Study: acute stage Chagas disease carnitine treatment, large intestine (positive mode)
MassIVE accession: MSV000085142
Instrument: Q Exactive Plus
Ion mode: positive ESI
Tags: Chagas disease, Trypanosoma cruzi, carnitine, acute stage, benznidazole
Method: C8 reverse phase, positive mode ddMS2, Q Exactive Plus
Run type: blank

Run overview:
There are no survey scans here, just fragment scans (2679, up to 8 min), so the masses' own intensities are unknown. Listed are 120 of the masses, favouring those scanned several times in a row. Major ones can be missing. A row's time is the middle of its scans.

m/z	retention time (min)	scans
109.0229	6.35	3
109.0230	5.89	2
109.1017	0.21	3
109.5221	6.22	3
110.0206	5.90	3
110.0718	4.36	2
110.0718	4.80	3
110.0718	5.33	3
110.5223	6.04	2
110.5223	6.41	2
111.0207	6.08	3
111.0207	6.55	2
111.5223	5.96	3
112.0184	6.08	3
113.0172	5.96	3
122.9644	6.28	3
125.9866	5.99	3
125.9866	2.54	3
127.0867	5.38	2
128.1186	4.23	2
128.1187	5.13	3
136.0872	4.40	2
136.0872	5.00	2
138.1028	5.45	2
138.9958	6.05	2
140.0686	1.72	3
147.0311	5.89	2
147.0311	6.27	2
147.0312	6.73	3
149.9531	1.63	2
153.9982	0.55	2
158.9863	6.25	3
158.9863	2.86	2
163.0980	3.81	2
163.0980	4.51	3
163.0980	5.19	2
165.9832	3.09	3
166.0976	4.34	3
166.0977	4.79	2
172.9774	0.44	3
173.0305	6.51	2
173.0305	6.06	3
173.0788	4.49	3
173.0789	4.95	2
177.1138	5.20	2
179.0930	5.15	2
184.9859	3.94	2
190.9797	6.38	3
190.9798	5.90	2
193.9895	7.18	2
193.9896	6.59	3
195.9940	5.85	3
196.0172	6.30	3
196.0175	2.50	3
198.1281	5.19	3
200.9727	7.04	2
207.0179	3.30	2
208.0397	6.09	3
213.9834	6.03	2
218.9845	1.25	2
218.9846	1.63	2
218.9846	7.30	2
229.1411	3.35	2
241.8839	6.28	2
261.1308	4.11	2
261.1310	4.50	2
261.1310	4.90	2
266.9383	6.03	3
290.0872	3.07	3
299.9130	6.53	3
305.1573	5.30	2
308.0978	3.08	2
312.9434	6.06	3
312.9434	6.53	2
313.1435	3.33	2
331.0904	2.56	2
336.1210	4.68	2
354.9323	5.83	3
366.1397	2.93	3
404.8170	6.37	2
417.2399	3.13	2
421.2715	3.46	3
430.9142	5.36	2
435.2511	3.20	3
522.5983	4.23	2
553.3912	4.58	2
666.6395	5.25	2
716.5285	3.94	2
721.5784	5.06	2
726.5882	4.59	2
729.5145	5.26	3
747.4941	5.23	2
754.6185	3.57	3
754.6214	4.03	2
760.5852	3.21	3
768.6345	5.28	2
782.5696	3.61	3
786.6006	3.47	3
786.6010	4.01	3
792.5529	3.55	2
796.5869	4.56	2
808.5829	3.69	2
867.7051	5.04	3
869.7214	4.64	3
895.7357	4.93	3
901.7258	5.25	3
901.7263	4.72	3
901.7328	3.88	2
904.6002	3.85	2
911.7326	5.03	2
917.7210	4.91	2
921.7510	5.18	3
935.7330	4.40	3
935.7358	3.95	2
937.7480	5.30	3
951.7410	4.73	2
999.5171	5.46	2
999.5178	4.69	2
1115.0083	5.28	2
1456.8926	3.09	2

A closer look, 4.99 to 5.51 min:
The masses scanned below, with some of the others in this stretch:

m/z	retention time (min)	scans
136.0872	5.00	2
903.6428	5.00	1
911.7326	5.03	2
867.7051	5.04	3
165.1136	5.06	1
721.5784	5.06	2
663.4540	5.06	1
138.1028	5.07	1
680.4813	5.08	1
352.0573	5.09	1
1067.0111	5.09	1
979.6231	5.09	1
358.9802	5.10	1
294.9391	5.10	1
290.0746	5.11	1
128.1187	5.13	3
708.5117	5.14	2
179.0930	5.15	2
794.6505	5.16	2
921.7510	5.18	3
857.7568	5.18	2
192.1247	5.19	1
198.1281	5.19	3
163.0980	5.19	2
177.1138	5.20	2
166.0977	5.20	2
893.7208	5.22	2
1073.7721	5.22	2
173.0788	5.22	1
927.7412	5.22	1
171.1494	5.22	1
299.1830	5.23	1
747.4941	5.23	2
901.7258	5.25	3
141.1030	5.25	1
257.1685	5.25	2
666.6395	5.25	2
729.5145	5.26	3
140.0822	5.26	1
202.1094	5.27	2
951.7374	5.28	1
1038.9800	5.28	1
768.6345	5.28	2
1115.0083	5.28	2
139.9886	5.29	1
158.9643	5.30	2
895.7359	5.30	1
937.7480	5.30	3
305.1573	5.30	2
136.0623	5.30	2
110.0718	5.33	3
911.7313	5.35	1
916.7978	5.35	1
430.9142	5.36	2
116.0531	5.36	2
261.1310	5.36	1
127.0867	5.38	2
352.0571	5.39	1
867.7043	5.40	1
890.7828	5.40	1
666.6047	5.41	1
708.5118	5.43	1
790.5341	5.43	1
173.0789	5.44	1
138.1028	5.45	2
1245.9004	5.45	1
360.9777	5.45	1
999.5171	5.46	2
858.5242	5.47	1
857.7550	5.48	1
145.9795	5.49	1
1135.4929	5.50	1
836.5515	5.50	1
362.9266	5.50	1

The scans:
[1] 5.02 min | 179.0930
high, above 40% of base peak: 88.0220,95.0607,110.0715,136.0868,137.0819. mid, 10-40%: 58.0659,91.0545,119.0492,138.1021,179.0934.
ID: Ion formula probably C8H11N4O+.
Peaks: 179.0934: C8H11N4O+ (precursor); 137.0819: C6H9N4+ (loss of C2H2O); 136.0868: C7H10N3+ (loss of HNCO); 110.0715: C5H8N3+ (loss of C3H3NO); 95.0607: C5H7N2+ (loss of C3H4N2O); 58.0659: C3H8N+ (loss of C5H3N3O)

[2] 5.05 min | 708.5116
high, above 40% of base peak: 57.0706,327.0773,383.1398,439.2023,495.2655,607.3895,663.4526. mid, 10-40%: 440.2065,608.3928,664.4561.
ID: Mass differences fit C2H7N to 663.4526. By mass alone: 57.0706 C4H9+. No formula scored well. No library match.

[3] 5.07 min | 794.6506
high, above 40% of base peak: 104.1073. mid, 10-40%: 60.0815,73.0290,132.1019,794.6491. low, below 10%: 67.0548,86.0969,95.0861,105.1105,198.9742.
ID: Ion formula probably C47H88NO8+.
Peaks: 794.6491: C47H88NO8+ (precursor); 132.1019: C6H14NO2+; 104.1073: C5H14NO+; 86.0969: C5H12N+; 73.0290: C3H5O2+; 60.0815: C3H10N+

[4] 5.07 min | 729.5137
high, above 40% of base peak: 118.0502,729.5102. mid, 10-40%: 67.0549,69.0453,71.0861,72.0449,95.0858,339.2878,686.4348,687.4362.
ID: By mass alone: 118.0502 C4H8NO3+, 95.0858 C7H11+, 72.0449 C3H6NO+, 71.0861 C5H11+, 69.0453 C3H5N2+, 67.0549 C5H7+. No formula scored well. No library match.

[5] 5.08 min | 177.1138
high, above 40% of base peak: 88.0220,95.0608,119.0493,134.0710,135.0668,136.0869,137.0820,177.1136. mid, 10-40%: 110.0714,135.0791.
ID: Ion formula C9H13N4+; adduct and structure open.
Peaks: 177.1136: C9H13N4+ (precursor); 137.0820: C6H9N4+ (loss of C3H4); 136.0869: C7H10N3+ (loss of C2H3N); 135.0791: C7H9N3+•; 135.0668: C6H7N4+ (loss of C3H6); 134.0710: C7H8N3+ (loss of C2H5N); 110.0714: C5H8N3+ (loss of C4H5N); 95.0608: C5H7N2+ (loss of C4H6N2)

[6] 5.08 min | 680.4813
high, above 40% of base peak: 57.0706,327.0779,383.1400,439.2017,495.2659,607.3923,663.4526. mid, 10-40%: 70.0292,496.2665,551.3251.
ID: Ion formula probably C42H67NO4P+. Likely class: Organic phosphoric acids and derivatives.
Peaks: 663.4526: C42H64O4P+ (loss of NH3); 607.3923: C38H56O4P+ (loss of C4H11N); 495.2659: C30H40O4P+ (loss of C12H27N); 383.1400: C22H24O4P+; 327.0779: C18H16O4P+; 57.0706: C4H9+

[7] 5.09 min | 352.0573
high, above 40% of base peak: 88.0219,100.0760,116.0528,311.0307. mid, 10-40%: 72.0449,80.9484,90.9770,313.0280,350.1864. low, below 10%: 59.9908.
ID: Candidate ion formulas, none certain: C15H12F2N3O3S+ 0.73; C18H14N3OS2+ 0.23. Under C15H12F2N3O3S+: assigned ions: 311.0307 C13H9F2N2O3S+, 88.0219 C3H6NS+, 72.0449 C3H6NO+, 59.9908 CH2NS+. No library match.

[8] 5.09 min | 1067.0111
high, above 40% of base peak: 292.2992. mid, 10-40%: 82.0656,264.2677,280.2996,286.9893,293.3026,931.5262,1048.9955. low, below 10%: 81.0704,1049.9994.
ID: Ion formula C70H132NO5+; adduct and structure open.

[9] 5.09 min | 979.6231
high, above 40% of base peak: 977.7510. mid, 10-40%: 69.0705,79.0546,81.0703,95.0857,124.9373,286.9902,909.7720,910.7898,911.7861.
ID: By mass alone: 95.0857 C7H11+, 81.0703 C6H9+, 79.0546 C6H7+, 69.0705 C5H9+. No formula scored well. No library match.

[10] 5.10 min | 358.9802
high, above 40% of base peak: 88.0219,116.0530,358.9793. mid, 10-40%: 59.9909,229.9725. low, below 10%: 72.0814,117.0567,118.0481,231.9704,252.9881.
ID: Likely aluminium adduct ion: AlC15H8O7S+.

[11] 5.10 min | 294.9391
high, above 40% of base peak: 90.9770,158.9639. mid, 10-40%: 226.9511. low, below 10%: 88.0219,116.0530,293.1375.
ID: Reads as salt cluster ion.

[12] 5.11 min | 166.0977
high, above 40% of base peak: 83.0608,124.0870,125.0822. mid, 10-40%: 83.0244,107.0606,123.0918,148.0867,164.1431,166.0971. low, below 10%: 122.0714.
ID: Ion C8H12N3O+, likely [M+H]+ of C8H11N3O; structure open.
Peaks: 166.0971: C8H12N3O+ (precursor); 148.0867: C8H10N3+ (loss of H2O); 124.0870: C6H10N3+ (loss of C2H2O); 123.0918: C7H11N2+ (loss of HNCO); 122.0714: C6H8N3+ (loss of C2H4O); 107.0606: C6H7N2+ (loss of C2H5NO); 83.0608: C4H7N2+ (loss of C4H5NO); 83.0244: C3H3N2O+ (loss of C5H9N)
Chance of each structure for C8H11N3O [M+H]+: N-(2,5-dimethylpyrimidin-4-yl)acetamide, CC(=O)Nc1nc(C)ncc1C (in silico) 9%; CC(=O)Nc1cnc(C)nc1C (in silico) 4%; CC(=O)Nc1nc(C)cnc1C (in silico) 4%; other 83%

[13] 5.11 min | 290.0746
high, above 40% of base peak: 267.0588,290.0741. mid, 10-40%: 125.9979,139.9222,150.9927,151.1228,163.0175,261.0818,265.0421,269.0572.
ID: No formula scored well. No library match.

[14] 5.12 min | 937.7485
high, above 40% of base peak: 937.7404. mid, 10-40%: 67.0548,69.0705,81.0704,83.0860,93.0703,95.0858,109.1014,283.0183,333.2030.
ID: By mass alone: 109.1014 C8H13+, 95.0858 C7H11+, 93.0703 C7H9+, 83.0860 C6H11+, 81.0704 C6H9+, 69.0705 C5H9+, 67.0548 C5H7+. No formula scored well. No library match.

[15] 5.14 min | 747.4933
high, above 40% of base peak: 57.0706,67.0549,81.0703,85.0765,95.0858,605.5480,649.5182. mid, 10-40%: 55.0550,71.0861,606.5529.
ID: Ion formula probably C41H73NaO8P+. This spectrum alone may not be enough to confirm it.
Peaks: 649.5182: C41H70NaO4+ (loss of H3PO4); 95.0858: C7H11+; 81.0703: C6H9+; 71.0861: C5H11+; 67.0549: C5H7+; 57.0706: C4H9+; 55.0550: C4H7+

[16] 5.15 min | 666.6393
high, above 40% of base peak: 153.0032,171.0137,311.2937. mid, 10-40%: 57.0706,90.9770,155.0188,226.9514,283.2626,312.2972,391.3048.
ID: Ion formula C42H84NO4+; adduct and structure open. A better scan would help confirm this. Some main peaks are unassigned, so the spectrum may be mixed.

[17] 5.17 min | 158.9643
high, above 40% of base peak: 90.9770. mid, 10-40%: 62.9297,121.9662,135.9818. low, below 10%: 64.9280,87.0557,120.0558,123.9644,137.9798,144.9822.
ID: Reads as salt cluster ion.

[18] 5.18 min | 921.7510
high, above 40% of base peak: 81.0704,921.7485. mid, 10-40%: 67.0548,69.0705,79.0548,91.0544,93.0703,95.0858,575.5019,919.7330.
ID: Ion formula probably C57H102NaO7+.
Peaks: 921.7485: C57H102NaO7+ (precursor); 575.5019: C35H68NaO4+; 95.0858: C7H11+; 93.0703: C7H9+; 91.0544: C7H7+; 81.0704: C6H9+; 79.0548: C6H7+; 69.0705: C5H9+; 67.0548: C5H7+

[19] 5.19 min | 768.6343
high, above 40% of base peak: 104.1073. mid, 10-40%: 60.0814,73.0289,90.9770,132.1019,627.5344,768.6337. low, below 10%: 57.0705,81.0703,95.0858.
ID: By mass alone: 132.1019 C6H14NO2+, 104.1073 C5H14NO+, 95.0858 C7H11+, 81.0703 C6H9+, 73.0289 C3H5O2+, 60.0814 C3H10N+, 57.0705 C4H9+. Commonly read as 104.1073 (choline), though other structures fit. No formula scored well. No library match.

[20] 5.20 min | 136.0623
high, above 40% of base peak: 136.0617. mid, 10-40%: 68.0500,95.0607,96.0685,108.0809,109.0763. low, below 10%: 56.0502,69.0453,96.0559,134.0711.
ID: Ion formula C5H6N5+; adduct and structure open.

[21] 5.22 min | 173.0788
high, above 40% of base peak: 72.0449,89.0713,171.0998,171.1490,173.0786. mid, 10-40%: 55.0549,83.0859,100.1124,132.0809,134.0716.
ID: By mass alone: 134.0716 C7H8N3+. No formula scored well. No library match.

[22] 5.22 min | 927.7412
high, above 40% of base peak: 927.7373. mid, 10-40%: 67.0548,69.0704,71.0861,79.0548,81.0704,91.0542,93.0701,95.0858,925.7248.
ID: By mass alone: 95.0858 C7H11+, 93.0701 C7H9+, 91.0542 C7H7+, 81.0704 C6H9+, 79.0548 C6H7+, 71.0861 C5H11+, 69.0704 C5H9+, 67.0548 C5H7+. Commonly read as 91.0542 (benzyl or tropylium), though other structures fit. No formula scored well. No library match.

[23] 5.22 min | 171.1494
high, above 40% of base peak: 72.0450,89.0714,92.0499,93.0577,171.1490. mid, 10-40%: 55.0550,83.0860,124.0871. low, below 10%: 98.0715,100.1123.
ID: Ion C9H19N2O+, likely [M+H]+ of C9H18N2O; structure open.
Peaks: 171.1490: C9H19N2O+ (precursor); 100.1123: C6H14N+ (loss of C3H5NO); 93.0577: C6H7N+•; 92.0499: C6H6N+; 89.0714: C3H9N2O+ (loss of C6H10); 83.0860: C6H11+ (loss of C3H8N2O); 72.0450: C3H6NO+ (loss of C6H13N); 55.0550: C4H7+ (loss of C5H12N2O)
Chance of each structure for C9H18N2O [M+H]+: 3-Cyclohexyl-1,1-dimethylurea, CN(C)C(=O)NC1CCCCC1 32%; other 68%

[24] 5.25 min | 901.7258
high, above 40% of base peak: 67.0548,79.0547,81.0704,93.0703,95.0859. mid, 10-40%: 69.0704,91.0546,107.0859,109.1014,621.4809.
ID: Ion formula probably C57H98NaO6+.
Peaks: 109.1014: C8H13+; 107.0859: C8H11+; 95.0859: C7H11+; 93.0703: C7H9+; 91.0546: C7H7+; 81.0704: C6H9+; 79.0547: C6H7+; 69.0704: C5H9+; 67.0548: C5H7+

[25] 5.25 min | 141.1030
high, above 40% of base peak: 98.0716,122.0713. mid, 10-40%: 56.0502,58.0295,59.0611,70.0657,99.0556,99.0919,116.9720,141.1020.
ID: Ion formula probably C7H13N2O+.
Peaks: 141.1020: C7H13N2O+ (precursor); 99.0919: C5H11N2+ (loss of C2H2O); 99.0556: C4H7N2O+ (loss of C3H6); 70.0657: C4H8N+ (loss of C3H5NO); 59.0611: C2H7N2+ (loss of C5H6O); 58.0295: C2H4NO+ (loss of C5H9N); 56.0502: C3H6N+ (loss of C4H7NO)

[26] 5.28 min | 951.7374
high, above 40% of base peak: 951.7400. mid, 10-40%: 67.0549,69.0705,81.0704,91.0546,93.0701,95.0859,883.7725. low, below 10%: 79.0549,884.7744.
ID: Ion formula probably C61H100NaO6+.
Peaks: 951.7400: C61H100NaO6+ (precursor); 95.0859: C7H11+; 93.0701: C7H9+; 91.0546: C7H7+; 81.0704: C6H9+; 79.0549: C6H7+; 69.0705: C5H9+; 67.0549: C5H7+

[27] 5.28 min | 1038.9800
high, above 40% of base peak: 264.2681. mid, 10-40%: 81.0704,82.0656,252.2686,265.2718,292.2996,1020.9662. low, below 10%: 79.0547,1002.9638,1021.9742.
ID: [M+H]+ of C68H127NO5; a weak lead is CCCCCC=CCC=CCCCCCCCC(=O)OCCCCCCCCCC=CCCCCCCCCCCCCCCCCCCCCC(=O)NC(CO)C(O)C=CCCCCCCCCCCCCC or something close to it.
Peaks: 1020.9662: C68H126NO4+ (loss of H2O); 1002.9638: C68H124NO3+ (loss of 2 H2O); 292.2996: C20H38N+; 264.2681: C18H34N+; 252.2686: C17H34N+; 82.0656: C5H8N+; 81.0704: C6H9+; 79.0547: C6H7+
Chance of each structure for C68H127NO5 [M+H]+: CCCCCC=CCC=CCCCCCCCC(=O)OCCCCCCCCCC=CCCCCCCCCCCCCCCCCCCCCC(=O)NC(CO)C(O)C=CCCCCCCCCCCCCC 33%; CCCCCC=CCC=CCCCCCCCCCCCC(=O)OCCCCCCCCCCCCCCC=CCCCCCCCCCCCC(=O)NC(CO)C(O)C=CCCCCCCCCCCCCC 6%; CCCCCC=CCC=CCCCCCCCCCC(=O)OCCCCCCCCCCCCCCC=CCCCCCCCCCCCCCC(=O)NC(CO)C(O)C=CCCCCCCCCCCCCC 4%; other 57%

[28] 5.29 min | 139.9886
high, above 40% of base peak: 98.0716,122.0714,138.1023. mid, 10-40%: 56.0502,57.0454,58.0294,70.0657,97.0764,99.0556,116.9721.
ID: No formula scored well. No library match.

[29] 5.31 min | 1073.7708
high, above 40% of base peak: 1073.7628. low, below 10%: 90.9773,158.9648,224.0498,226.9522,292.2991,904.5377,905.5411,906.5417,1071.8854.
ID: No formula scored well. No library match.

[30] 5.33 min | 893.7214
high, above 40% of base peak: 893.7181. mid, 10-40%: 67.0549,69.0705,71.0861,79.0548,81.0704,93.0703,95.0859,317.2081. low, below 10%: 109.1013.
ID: Ion C55H98NaO7+, likely [M+Na]+ of C55H98O7; structure open. Likely class: Glycerolipids.
Peaks: 317.2081: C18H30NaO3+; 109.1013: C8H13+; 95.0859: C7H11+; 93.0703: C7H9+; 81.0704: C6H9+; 79.0548: C6H7+; 71.0861: C5H11+; 69.0705: C5H9+; 67.0549: C5H7+

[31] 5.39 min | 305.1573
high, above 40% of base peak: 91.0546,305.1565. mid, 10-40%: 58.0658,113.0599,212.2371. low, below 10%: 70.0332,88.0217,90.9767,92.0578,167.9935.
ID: By mass alone: 113.0599 C6H9O2+, 91.0546 C7H7+, 58.0658 C3H8N+. Commonly read as 91.0546 (benzyl or tropylium), though other structures fit. No formula scored well. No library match.

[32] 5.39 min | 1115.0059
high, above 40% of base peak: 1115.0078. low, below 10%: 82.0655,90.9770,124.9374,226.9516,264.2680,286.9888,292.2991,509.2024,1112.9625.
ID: By mass alone: 82.0655 C5H8N+. No formula scored well. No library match.

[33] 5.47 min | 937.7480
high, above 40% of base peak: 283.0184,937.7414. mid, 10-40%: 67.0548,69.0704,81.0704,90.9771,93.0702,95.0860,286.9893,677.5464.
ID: By mass alone: 95.0860 C7H11+, 93.0702 C7H9+, 81.0704 C6H9+, 69.0704 C5H9+, 67.0548 C5H7+. No formula scored well. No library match.

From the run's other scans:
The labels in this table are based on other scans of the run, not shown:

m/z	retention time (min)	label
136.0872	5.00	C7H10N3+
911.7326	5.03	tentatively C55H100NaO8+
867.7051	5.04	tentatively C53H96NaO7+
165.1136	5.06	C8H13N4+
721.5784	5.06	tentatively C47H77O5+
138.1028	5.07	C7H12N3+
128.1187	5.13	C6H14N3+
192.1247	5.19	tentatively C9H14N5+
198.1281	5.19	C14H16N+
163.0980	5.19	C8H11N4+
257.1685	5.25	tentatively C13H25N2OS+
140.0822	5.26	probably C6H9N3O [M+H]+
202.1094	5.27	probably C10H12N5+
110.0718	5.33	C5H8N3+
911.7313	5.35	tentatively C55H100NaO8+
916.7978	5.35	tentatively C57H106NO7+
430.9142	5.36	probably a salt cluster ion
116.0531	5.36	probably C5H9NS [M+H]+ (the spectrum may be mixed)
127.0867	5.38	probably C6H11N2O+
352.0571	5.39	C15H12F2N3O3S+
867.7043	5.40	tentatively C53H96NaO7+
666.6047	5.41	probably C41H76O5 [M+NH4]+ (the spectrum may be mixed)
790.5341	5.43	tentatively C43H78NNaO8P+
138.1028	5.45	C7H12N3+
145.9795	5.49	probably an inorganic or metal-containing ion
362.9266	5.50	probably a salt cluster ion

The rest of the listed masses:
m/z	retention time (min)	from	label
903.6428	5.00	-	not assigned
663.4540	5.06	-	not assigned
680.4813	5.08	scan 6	tentatively C42H67NO4P+
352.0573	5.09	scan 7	not assigned
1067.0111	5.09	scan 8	probably C70H132NO5+
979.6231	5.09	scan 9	not assigned
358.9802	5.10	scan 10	probably an aluminium adduct ion
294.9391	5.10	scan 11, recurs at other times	probably a salt cluster ion (perhaps background, or a peak's tail)
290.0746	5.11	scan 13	not assigned
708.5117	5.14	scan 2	not assigned
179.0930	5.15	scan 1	tentatively C8H11N4O+
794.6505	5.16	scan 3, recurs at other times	tentatively C47H88NO8+ (perhaps background, or a peak's tail)
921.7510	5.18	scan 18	tentatively C57H102NaO7+
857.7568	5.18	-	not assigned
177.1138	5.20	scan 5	C9H13N4+
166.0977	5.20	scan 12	probably C8H11N3O [M+H]+
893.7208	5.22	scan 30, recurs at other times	probably C55H98O7 [M+Na]+ (perhaps background, or a peak's tail)
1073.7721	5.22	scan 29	not assigned
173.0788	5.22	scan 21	not assigned
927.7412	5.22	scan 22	not assigned
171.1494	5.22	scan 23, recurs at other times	probably C9H18N2O [M+H]+ (perhaps background, or a peak's tail)
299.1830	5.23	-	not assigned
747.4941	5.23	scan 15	tentatively C41H73NaO8P+
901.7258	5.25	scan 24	tentatively C57H98NaO6+
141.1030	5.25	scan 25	tentatively C7H13N2O+
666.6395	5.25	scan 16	probably C42H84NO4+ (the spectrum may be mixed)
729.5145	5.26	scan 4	not assigned
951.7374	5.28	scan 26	tentatively C61H100NaO6+
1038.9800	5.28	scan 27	tentatively CCCCCC=CCC=CCCCCCCCC(=O)OCCCCCCCCCC=CCCCCCCCCCCCCCCCCCCCCC(=O)NC(CO)C(O)C=CCCCCCCCCCCCCC or an isomer, C68H127NO5 [M+H]+
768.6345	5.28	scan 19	not assigned
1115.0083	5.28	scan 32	not assigned
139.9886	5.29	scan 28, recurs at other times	not assigned (perhaps background, or a peak's tail)
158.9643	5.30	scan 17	probably a salt cluster ion
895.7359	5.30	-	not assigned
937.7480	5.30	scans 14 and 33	not assigned
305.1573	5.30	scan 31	not assigned
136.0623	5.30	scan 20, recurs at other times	probably C5H6N5+ (perhaps background, or a peak's tail)
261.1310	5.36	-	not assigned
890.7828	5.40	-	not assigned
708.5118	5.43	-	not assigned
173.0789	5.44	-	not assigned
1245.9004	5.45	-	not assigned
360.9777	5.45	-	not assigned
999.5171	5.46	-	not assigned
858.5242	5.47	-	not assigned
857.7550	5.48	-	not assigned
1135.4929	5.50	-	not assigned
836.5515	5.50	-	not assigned